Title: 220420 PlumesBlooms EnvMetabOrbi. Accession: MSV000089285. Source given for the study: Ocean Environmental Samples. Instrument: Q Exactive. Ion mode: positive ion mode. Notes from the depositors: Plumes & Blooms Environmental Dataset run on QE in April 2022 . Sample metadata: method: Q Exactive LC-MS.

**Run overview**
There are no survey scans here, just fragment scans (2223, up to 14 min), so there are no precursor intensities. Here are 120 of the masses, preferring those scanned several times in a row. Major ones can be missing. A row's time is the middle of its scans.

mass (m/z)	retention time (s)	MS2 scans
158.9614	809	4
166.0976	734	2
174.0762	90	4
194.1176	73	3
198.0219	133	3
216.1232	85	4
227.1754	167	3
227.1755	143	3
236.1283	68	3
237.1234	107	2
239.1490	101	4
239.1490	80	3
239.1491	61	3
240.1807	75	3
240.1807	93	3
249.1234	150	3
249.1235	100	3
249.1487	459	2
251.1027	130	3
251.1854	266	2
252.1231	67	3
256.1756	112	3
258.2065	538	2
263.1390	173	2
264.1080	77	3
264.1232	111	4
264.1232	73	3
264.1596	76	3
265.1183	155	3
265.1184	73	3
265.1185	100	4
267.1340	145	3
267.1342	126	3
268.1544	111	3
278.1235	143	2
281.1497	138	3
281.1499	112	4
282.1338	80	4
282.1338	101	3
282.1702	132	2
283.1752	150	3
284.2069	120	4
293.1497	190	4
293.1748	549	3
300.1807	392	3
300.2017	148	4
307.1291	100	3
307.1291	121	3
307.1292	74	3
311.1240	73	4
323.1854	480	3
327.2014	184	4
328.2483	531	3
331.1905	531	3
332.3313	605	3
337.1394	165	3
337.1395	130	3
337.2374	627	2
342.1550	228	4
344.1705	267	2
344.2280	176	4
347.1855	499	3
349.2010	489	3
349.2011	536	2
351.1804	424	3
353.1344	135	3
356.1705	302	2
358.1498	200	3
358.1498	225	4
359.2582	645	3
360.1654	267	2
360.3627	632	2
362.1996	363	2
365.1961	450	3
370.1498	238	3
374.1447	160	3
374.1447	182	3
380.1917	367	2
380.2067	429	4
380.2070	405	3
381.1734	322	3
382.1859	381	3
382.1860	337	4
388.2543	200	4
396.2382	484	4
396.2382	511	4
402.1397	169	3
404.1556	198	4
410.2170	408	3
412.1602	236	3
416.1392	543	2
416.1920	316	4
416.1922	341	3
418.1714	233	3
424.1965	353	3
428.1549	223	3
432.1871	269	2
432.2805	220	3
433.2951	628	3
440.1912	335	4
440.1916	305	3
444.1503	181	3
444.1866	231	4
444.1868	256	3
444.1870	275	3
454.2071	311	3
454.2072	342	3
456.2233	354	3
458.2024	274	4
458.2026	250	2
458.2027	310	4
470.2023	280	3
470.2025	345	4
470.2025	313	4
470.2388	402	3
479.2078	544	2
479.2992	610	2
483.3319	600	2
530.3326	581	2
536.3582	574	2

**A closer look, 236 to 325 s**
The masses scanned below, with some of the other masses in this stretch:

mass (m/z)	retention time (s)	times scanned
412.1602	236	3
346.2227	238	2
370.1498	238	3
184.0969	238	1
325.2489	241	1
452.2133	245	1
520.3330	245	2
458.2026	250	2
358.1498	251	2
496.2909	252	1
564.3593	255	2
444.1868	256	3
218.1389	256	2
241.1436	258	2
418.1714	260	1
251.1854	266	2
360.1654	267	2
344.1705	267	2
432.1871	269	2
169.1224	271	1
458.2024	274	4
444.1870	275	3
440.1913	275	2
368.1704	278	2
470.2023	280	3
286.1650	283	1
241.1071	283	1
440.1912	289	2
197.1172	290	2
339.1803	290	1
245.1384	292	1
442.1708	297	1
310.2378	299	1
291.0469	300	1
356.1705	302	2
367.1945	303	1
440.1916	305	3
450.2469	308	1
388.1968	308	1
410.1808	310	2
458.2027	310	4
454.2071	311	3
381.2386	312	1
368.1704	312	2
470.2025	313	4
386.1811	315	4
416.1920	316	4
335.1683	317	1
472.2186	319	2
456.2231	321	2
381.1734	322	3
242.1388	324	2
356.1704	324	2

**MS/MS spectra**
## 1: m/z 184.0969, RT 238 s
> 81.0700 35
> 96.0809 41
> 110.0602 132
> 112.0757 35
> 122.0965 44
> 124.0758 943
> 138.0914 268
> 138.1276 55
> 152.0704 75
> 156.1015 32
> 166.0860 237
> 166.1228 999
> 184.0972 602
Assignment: The ion is C9H14NO3+. Estimated probability 1.00.
Assigned peaks: m/z 96.0809 C6H10N+ (loss of C3H4O3); m/z 110.0602 C6H8NO+ (loss of C3H6O2); m/z 122.0965 C8H12N+ (loss of CH2O3); m/z 124.0758 C7H10NO+ (loss of C2H4O2); m/z 138.0914 C8H12NO+ (loss of CH2O2); m/z 152.0704 C8H10NO2+ (loss of CH4O); m/z 166.0860 C9H12NO2+ (loss of H2O); m/z 184.0972 C9H14NO3+ (precursor)

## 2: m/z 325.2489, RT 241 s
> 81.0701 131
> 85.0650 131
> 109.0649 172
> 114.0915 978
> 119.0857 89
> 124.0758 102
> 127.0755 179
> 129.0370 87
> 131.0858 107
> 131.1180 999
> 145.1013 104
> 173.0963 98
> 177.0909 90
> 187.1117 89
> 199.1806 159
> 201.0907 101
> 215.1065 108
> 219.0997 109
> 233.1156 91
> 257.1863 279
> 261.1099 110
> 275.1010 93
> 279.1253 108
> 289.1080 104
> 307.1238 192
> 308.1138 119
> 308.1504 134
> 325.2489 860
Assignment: The ion is C18H33N2O3+. Estimated probability 1.00.
Assigned peaks: m/z 81.0701 C6H9+; m/z 85.0650 C5H9O+; m/z 109.0649 C7H9O+; m/z 114.0915 C6H12NO+; m/z 119.0857 C9H11+; m/z 124.0758 C7H10NO+; m/z 127.0755 C7H11O2+ (loss of C11H22N2O); m/z 131.0858 C10H11+; m/z 131.1180 C6H15N2O+ (loss of C12H18O2); m/z 173.0963 C12H13O+; m/z 177.0909 C11H13O2+; m/z 199.1806 C11H23N2O+ (loss of C7H10O2); m/z 257.1863 C13H25N2O3+ (loss of C5H8); m/z 325.2489 C18H33N2O3+ (precursor)

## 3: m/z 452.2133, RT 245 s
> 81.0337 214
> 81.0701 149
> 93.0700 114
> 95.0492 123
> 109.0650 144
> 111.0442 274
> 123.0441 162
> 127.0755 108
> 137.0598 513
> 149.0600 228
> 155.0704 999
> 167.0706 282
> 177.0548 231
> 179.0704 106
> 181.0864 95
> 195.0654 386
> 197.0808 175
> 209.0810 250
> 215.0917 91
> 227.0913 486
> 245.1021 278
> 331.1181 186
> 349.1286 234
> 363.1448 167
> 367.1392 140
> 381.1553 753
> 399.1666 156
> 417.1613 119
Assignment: C19H34NO11+; most likely C19H30O11 as [M+NH4]+. No structure assigned. Estimated probability 1.00.
Assigned peaks: m/z 81.0337 C5H5O+; m/z 81.0701 C6H9+; m/z 93.0700 C7H9+; m/z 95.0492 C6H7O+; m/z 109.0650 C7H9O+; m/z 111.0442 C6H7O2+; m/z 123.0441 C7H7O2+; m/z 127.0755 C7H11O2+; m/z 137.0598 C8H9O2+; m/z 149.0600 C9H9O2+; m/z 155.0704 C8H11O3+; m/z 167.0706 C9H11O3+; m/z 177.0548 C10H9O3+; m/z 179.0704 C10H11O3+; m/z 181.0864 C10H13O3+; m/z 195.0654 C10H11O4+; m/z 197.0808 C10H13O4+; m/z 209.0810 C11H13O4+; m/z 215.0917 C10H15O5+; m/z 227.0913 C11H15O5+; m/z 245.1021 C11H17O6+; m/z 349.1286 C18H21O7+; m/z 363.1448 C19H23O7+; m/z 367.1392 C18H23O8+; m/z 381.1553 C19H25O8+

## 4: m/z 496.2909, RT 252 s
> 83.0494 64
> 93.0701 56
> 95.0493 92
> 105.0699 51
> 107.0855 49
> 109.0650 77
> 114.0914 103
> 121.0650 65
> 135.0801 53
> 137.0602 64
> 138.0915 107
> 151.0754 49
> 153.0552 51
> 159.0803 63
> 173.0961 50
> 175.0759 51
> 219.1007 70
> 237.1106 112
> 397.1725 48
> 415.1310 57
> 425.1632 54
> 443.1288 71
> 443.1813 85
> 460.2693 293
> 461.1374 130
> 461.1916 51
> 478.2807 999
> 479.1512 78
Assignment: The ion is C26H42NO8+. Estimated probability 1.00.
Assigned peaks: m/z 83.0494 C5H7O+; m/z 93.0701 C7H9+; m/z 95.0493 C6H7O+; m/z 105.0699 C8H9+; m/z 107.0855 C8H11+; m/z 109.0650 C7H9O+; m/z 114.0914 C6H12NO+; m/z 121.0650 C8H9O+; m/z 137.0602 C8H9O2+; m/z 138.0915 C8H12NO+; m/z 151.0754 C9H11O2+; m/z 153.0552 C8H9O3+; m/z 159.0803 C11H11O+; m/z 173.0961 C12H13O+; m/z 175.0759 C11H11O2+; m/z 460.2693 C26H38NO6+ (loss of 2 H2O); m/z 478.2807 C26H40NO7+ (loss of H2O)

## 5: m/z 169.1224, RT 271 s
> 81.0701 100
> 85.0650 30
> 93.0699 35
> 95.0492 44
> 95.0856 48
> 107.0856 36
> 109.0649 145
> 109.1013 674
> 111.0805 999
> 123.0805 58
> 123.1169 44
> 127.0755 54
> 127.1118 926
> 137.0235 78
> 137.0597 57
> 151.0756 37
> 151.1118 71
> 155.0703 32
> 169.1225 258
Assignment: The ion is C10H17O2+. Estimated probability 1.00.
Assigned peaks: m/z 81.0701 C6H9+ (loss of C4H8O2); m/z 95.0492 C6H7O+ (loss of C4H10O); m/z 95.0856 C7H11+ (loss of C3H6O2); m/z 109.0649 C7H9O+ (loss of C3H8O); m/z 109.1013 C8H13+ (loss of C2H4O2); m/z 111.0805 C7H11O+ (loss of C3H6O); m/z 123.0805 C8H11O+ (loss of C2H6O); m/z 123.1169 C9H15+ (loss of CH2O2); m/z 127.0755 C7H11O2+ (loss of C3H6); m/z 127.1118 C8H15O+ (loss of C2H2O); m/z 151.1118 C10H15O+ (loss of H2O); m/z 169.1225 C10H17O2+ (precursor)

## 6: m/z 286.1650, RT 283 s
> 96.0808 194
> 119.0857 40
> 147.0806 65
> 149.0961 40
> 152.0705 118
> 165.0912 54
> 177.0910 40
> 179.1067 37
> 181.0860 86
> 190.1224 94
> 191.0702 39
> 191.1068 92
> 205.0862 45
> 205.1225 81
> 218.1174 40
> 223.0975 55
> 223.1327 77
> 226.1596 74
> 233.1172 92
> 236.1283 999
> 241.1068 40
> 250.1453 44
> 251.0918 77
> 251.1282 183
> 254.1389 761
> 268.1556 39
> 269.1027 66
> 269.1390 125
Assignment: Tentative composition C14H24NO5+. Estimated probability 0.81.
Assigned peaks: m/z 96.0808 C6H10N+ (loss of C8H14O5); m/z 147.0806 C10H11O+; m/z 152.0705 C8H10NO2+ (loss of C6H14O3); m/z 165.0912 C10H13O2+ (loss of C4H11NO3); m/z 177.0910 C11H13O2+; m/z 181.0860 C10H13O3+ (loss of C4H11NO2); m/z 190.1224 C12H16NO+; m/z 191.1068 C12H15O2+; m/z 205.0862 C12H13O3+; m/z 205.1225 C13H17O2+; m/z 223.0975 C12H15O4+; m/z 223.1327 C13H19O3+ (loss of CH5NO2); m/z 233.1172 C14H17O3+ (loss of 2 H2O + NH3); m/z 236.1283 C13H18NO3+; m/z 241.1068 C12H17O5+ (loss of C2H7N); m/z 251.1282 C14H19O4+ (loss of H2O + NH3); m/z 254.1389 C13H20NO4+ (loss of CH4O); m/z 269.1390 C14H21O5+ (loss of NH3)

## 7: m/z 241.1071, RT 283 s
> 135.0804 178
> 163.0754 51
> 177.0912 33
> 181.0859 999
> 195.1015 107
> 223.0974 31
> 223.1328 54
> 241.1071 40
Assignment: C12H17O5+; most likely C12H16O5 as [M+H]+. No structure assigned. Estimated probability 0.93.
Assigned peaks: m/z 163.0754 C10H11O2+ (loss of C2H6O3); m/z 181.0859 C10H13O3+ (loss of C2H4O2); m/z 195.1015 C11H15O3+ (loss of CH2O2); m/z 241.1071 C12H17O5+ (precursor)

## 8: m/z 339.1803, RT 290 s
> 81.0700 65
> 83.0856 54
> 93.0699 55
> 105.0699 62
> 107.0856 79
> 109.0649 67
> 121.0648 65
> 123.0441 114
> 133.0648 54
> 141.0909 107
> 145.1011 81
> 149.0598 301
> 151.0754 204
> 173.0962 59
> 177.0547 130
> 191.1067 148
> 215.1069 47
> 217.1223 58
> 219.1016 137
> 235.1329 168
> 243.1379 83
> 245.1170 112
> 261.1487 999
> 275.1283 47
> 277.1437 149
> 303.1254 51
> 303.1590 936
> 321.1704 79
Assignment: The ion is C18H27O6+. Estimated probability 0.99.
Assigned peaks: m/z 81.0700 C6H9+; m/z 83.0856 C6H11+; m/z 93.0699 C7H9+; m/z 105.0699 C8H9+; m/z 107.0856 C8H11+; m/z 109.0649 C7H9O+; m/z 121.0648 C8H9O+; m/z 123.0441 C7H7O2+; m/z 133.0648 C9H9O+; m/z 141.0909 C8H13O2+ (loss of C10H14O4); m/z 149.0598 C9H9O2+ (loss of C9H18O4); m/z 151.0754 C9H11O2+ (loss of C9H16O4); m/z 173.0962 C12H13O+ (loss of C6H14O5); m/z 177.0547 C10H9O3+ (loss of C8H18O3); m/z 191.1067 C12H15O2+ (loss of C6H12O4); m/z 217.1223 C14H17O2+ (loss of C4H10O4); m/z 219.1016 C13H15O3+ (loss of C5H12O3); m/z 235.1329 C14H19O3+ (loss of C4H8O3); m/z 243.1379 C16H19O2+; m/z 245.1170 C15H17O3+; m/z 261.1487 C16H21O3+ (loss of C2H6O3); m/z 275.1283 C16H19O4+; m/z 277.1437 C16H21O4+ (loss of C2H6O2); m/z 303.1590 C18H23O4+ (loss of 2 H2O); m/z 321.1704 C18H25O5+ (loss of H2O)

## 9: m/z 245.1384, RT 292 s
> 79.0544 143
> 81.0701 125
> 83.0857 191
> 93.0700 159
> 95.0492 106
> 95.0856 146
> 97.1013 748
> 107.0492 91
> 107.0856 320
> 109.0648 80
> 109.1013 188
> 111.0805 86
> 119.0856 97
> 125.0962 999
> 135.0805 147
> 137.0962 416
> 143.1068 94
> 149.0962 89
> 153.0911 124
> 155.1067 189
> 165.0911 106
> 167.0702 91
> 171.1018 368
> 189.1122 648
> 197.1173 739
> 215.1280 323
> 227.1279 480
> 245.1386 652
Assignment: The ion is C12H21O5+. Estimated probability 0.99.
Assigned peaks: m/z 79.0544 C6H7+ (loss of C6H14O5); m/z 81.0701 C6H9+ (loss of C6H12O5); m/z 83.0857 C6H11+ (loss of C6H10O5); m/z 93.0700 C7H9+ (loss of C5H12O5); m/z 95.0492 C6H7O+ (loss of C6H14O4); m/z 95.0856 C7H11+ (loss of C5H10O5); m/z 97.1013 C7H13+ (loss of C5H8O5); m/z 107.0492 C7H7O+; m/z 107.0856 C8H11+ (loss of C4H10O5); m/z 109.0648 C7H9O+ (loss of C5H12O4); m/z 109.1013 C8H13+ (loss of C4H8O5); m/z 111.0805 C7H11O+ (loss of C5H10O4); m/z 119.0856 C9H11+; m/z 125.0962 C8H13O+ (loss of C4H8O4); m/z 137.0962 C9H13O+ (loss of C3H8O4); m/z 143.1068 C8H15O2+ (loss of C4H6O3); m/z 149.0962 C10H13O+; m/z 153.0911 C9H13O2+ (loss of C3H8O3); m/z 155.1067 C9H15O2+ (loss of C3H6O3); m/z 165.0911 C10H13O2+; m/z 167.0702 C9H11O3+; m/z 171.1018 C9H15O3+ (loss of C3H6O2); m/z 189.1122 C9H17O4+ (loss of C3H4O); m/z 197.1173 C11H17O3+ (loss of CH4O2); m/z 215.1280 C11H19O4+ (loss of CH2O); m/z 227.1279 C12H19O4+ (loss of H2O); m/z 245.1386 C12H21O5+ (precursor)

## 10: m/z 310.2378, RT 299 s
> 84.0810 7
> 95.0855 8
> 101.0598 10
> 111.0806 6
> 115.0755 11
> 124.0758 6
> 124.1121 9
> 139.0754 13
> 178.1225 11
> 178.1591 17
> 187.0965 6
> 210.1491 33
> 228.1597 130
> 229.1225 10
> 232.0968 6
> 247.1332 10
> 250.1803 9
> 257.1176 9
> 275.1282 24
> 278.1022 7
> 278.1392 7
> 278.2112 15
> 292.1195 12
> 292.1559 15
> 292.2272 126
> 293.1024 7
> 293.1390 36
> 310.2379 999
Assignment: C18H32NO3+; most likely C18H31NO3 as [M+H]+. No structure assigned. Estimated probability 0.93.
Assigned peaks: m/z 84.0810 C5H10N+; m/z 95.0855 C7H11+; m/z 101.0598 C5H9O2+; m/z 111.0806 C7H11O+ (loss of C11H21NO2); m/z 115.0755 C6H11O2+ (loss of C12H21NO); m/z 124.0758 C7H10NO+ (loss of C11H22O2); m/z 124.1121 C8H14N+ (loss of C10H18O3); m/z 139.0754 C8H11O2+ (loss of C10H21NO); m/z 178.1225 C11H16NO+ (loss of C7H16O2); m/z 178.1591 C12H20N+ (loss of C6H12O3); m/z 210.1491 C12H20NO2+ (loss of C6H12O); m/z 228.1597 C12H22NO3+ (loss of C6H10); m/z 250.1803 C15H24NO2+ (loss of C3H8O); m/z 278.2112 C17H28NO2+ (loss of CH4O); m/z 292.2272 C18H30NO2+ (loss of H2O); m/z 310.2379 C18H32NO3+ (precursor)

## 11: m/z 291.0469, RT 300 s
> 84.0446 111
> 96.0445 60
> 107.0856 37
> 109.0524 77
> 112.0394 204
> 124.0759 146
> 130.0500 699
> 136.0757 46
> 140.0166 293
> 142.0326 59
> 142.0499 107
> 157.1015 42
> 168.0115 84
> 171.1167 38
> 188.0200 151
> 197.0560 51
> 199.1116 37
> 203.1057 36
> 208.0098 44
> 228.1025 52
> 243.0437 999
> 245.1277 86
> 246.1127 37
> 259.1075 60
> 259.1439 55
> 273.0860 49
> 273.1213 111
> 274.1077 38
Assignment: Tentative composition C10H15N2O4S2+. Estimated probability 0.88.
Assigned peaks: m/z 84.0446 C4H6NO+; m/z 96.0445 C5H6NO+ (loss of C5H9NO3S2); m/z 112.0394 C5H6NO2+ (loss of C5H9NO2S2); m/z 124.0759 C7H10NO+ (loss of C3H5NO3S2); m/z 130.0500 C5H8NO3+ (loss of C5H7NOS2); m/z 136.0757 C8H10NO+ (loss of C2H5NO3S2); m/z 140.0166 C6H6NOS+ (loss of C4H9NO3S); m/z 142.0326 C6H8NOS+ (loss of C4H7NO3S); m/z 142.0499 C6H8NO3+ (loss of C4H7NOS2); m/z 168.0115 C7H6NO2S+ (loss of C3H9NO2S); m/z 188.0200 C7H10NOS2+ (loss of C3H5NO3); m/z 197.0560 C8H9N2O4+ (loss of C2H6S2); m/z 208.0098 C6H10NO3S2+ (loss of C4H5NO); m/z 243.0437 C9H11N2O4S+ (loss of CH4S)

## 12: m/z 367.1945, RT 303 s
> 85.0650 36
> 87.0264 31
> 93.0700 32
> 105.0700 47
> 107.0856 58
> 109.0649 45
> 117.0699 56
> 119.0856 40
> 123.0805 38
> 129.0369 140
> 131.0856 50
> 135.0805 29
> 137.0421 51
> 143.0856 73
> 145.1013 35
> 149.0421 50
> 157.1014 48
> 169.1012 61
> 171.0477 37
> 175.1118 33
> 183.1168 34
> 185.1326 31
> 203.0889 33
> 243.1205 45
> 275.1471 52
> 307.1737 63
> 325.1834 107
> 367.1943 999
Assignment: Losses from the precursor: C2H2O to 325.1834, C2H4O2 to 307.1737. Formula candidates: C20H31O4S+, score 0.53. The first would be C20H30O4S as [M+H]+. If C20H31O4S+: assigned product ions: 325.1834 C18H29O3S+, 307.1737 C18H27O2S+, 275.1471 C17H23OS+, 203.0889 C13H15S+, 185.1326 C14H17+, 183.1168 C14H15+, 175.1118 C12H15O+, 171.0477 C8H11O2S+, 169.1012 C13H13+, 157.1014 C12H13+, 149.0421 C9H9S+, 143.0856 C11H11+, 137.0421 C8H9S+, 131.0856 C10H11+, 129.0369 C6H9OS+, 123.0805 C8H11O+, 119.0856 C9H11+, 117.0699 C9H9+, 109.0649 C7H9O+, 107.0856 C8H11+, 105.0700 C8H9+, 93.0700 C7H9+, 87.0264 C4H7S+, 85.0650 C5H9O+. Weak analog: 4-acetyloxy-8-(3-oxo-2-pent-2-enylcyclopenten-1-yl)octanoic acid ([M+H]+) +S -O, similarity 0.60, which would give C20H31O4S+.

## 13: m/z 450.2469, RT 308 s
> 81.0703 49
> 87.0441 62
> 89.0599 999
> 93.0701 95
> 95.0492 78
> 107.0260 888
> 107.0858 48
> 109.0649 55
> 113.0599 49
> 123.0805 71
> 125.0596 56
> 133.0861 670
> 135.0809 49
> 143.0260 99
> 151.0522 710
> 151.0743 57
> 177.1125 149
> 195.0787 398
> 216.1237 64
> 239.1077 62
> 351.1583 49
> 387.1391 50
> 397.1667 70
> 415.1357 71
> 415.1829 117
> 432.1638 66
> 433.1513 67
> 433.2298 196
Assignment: Likely OCCOCCOCCOCCOCCOCCOCCOCCOCCCl (C18H37ClO9, [M+NH4]+). Estimated probability 0.75. Likely class: Organooxygen compounds.
Structure candidates for C18H37ClO9 [M+NH4]+, most likely first: OCCOCCOCCOCCOCCOCCOCCOCCOCCCl (0.75); not listed (0.25)
Assigned peaks: m/z 81.0703 C6H9+; m/z 87.0441 C4H7O2+; m/z 89.0599 C4H9O2+; m/z 93.0701 C7H9+; m/z 95.0492 C6H7O+; m/z 107.0260 C4H8ClO+; m/z 107.0858 C8H11+; m/z 109.0649 C7H9O+; m/z 113.0599 C6H9O2+; m/z 123.0805 C8H11O+; m/z 125.0596 C7H9O2+; m/z 143.0260 C7H8ClO+; m/z 151.0522 C6H12ClO2+; m/z 177.1125 C8H17O4+; m/z 195.0787 C8H16ClO3+; m/z 216.1237 C10H18NO4+; m/z 351.1583 C16H28ClO6+

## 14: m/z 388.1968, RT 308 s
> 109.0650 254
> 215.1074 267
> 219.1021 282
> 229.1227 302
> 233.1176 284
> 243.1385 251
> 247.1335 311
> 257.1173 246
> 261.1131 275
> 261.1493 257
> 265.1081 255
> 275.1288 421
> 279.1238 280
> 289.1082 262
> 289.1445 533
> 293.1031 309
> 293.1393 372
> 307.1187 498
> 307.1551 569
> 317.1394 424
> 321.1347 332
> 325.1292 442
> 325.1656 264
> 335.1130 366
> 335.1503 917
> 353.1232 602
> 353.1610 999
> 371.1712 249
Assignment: The ion is C18H30NO8+. Estimated probability 1.00.
Assigned peaks: m/z 109.0650 C7H9O+; m/z 229.1227 C15H17O2+; m/z 243.1385 C16H19O2+; m/z 247.1335 C15H19O3+; m/z 257.1173 C16H17O3+; m/z 261.1131 C15H17O4+; m/z 261.1493 C16H21O3+; m/z 275.1288 C16H19O4+; m/z 279.1238 C15H19O5+; m/z 289.1082 C16H17O5+; m/z 289.1445 C17H21O4+; m/z 293.1031 C15H17O6+; m/z 293.1393 C16H21O5+; m/z 307.1187 C16H19O6+; m/z 307.1551 C17H23O5+; m/z 317.1394 C18H21O5+; m/z 325.1292 C16H21O7+; m/z 325.1656 C17H25O6+ (loss of CH5NO2); m/z 371.1712 C18H27O8+ (loss of NH3)

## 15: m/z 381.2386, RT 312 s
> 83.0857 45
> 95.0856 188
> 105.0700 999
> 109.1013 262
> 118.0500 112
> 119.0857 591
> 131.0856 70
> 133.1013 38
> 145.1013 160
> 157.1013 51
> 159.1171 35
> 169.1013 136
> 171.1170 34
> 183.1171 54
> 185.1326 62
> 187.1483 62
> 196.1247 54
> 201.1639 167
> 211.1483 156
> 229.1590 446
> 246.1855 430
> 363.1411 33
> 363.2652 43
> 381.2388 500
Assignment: Formula candidates: C20H33N2O5+, score 0.71. If C20H33N2O5+: fragments: 246.1855 C16H24NO+, 229.1590 C16H21O+, 201.1639 C15H21+, 187.1483 C14H19+, 185.1326 C14H17+, 183.1171 C14H15+, 169.1013 C13H13+, 157.1013 C12H13+, 131.0856 C10H11+, 119.0857 C9H11+, 118.0500 C4H8NO3+, 109.1013 C8H13+, 105.0700 C8H9+, 95.0856 C7H11+, 83.0857 C6H11+.

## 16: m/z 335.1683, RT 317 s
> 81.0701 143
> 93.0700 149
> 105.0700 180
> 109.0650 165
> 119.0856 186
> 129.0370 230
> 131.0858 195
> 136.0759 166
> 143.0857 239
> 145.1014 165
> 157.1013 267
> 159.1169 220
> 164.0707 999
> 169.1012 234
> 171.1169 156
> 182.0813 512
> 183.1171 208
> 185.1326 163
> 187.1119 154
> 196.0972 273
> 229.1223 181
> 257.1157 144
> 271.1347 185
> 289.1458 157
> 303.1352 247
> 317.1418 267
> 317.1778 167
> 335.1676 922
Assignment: Low-mass fragments fit 171.1169 C13H15+, 169.1012 C13H13+, 157.1013 C12H13+, 143.0857 C11H11+, 136.0759 C8H10NO+, 131.0858 C10H11+, 119.0856 C9H11+, 109.0650 C7H9O+, 105.0700 C8H9+, 93.0700 C7H9+, 81.0701 C6H9+. Often a marker: 136.0759 (tyrosine immonium); isomers are possible.

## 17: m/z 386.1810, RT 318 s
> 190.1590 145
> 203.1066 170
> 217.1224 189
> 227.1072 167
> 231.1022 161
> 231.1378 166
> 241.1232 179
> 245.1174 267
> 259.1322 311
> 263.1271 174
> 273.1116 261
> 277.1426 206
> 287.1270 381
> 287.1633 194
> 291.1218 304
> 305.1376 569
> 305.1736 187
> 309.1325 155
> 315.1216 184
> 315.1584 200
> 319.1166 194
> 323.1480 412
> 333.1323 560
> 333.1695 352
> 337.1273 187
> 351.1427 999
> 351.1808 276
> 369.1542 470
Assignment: C18H28NO8+; most likely C18H24O8 as [M+NH4]+. No structure assigned.

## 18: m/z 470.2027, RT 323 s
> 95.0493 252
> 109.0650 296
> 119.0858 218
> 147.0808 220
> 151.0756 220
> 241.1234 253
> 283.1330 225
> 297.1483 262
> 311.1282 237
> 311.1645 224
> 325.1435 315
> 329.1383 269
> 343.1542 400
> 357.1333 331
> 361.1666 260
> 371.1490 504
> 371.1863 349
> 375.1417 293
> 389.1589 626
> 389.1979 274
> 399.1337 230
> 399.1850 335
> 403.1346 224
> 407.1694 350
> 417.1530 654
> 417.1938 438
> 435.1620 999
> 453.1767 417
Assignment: C22H32NO10+; most likely C22H28O10 as [M+NH4]+. No structure assigned. Estimated probability 0.93.
Assigned peaks: m/z 95.0493 C6H7O+; m/z 109.0650 C7H9O+; m/z 119.0858 C9H11+; m/z 147.0808 C10H11O+; m/z 151.0756 C9H11O2+; m/z 241.1234 C16H17O2+; m/z 297.1483 C19H21O3+; m/z 311.1282 C19H19O4+; m/z 311.1645 C20H23O3+; m/z 325.1435 C20H21O4+; m/z 329.1383 C19H21O5+; m/z 343.1542 C20H23O5+; m/z 357.1333 C20H21O6+; m/z 371.1490 C21H23O6+; m/z 389.1589 C21H25O7+; m/z 407.1694 C21H27O8+ (loss of CH5NO2); m/z 453.1767 C22H29O10+ (loss of NH3)

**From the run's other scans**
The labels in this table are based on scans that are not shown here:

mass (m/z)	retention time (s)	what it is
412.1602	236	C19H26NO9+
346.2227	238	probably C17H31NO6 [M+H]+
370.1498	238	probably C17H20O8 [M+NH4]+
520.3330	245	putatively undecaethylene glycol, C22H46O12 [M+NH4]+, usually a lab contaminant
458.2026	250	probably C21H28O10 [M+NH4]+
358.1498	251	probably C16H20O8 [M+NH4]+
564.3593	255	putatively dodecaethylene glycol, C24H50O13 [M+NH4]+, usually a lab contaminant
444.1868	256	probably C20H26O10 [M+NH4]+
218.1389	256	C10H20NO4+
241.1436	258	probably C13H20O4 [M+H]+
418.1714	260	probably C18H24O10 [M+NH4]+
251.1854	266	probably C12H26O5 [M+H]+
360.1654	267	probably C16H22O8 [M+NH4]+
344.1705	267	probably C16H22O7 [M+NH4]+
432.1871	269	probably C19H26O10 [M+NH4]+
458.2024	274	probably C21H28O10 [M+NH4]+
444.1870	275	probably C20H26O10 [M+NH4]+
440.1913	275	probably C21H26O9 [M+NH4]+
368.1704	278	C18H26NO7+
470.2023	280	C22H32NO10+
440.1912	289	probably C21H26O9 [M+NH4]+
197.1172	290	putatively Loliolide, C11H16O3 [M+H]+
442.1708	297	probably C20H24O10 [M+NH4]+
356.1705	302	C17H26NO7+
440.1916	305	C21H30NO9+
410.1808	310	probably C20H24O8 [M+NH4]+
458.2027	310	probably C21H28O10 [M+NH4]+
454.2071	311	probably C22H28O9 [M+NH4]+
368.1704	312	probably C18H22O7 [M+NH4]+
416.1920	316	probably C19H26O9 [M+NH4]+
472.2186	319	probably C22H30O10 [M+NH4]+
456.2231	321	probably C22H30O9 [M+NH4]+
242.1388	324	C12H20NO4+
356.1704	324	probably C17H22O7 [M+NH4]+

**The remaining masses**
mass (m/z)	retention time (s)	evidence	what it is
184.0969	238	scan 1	C9H14NO3+
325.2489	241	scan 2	C18H33N2O3+
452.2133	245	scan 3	probably C19H30O11 [M+NH4]+
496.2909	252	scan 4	C26H42NO8+
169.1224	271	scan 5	C10H17O2+
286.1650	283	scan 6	tentatively C14H24NO5+
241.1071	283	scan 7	probably C12H16O5 [M+H]+
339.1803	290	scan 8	C18H27O6+
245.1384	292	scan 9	C12H21O5+
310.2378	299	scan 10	probably C18H31NO3 [M+H]+
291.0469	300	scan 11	tentatively C10H15N2O4S2+
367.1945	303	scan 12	unknown
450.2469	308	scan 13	likely OCCOCCOCCOCCOCCOCCOCCOCCOCCCl, C18H37ClO9 [M+NH4]+, usually a lab contaminant
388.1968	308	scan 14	C18H30NO8+
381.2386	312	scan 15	unknown
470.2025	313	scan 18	probably C22H28O10 [M+NH4]+
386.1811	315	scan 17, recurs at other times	probably C18H24O8 [M+NH4]+ (perhaps background, or a peak's tail)
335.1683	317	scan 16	unknown
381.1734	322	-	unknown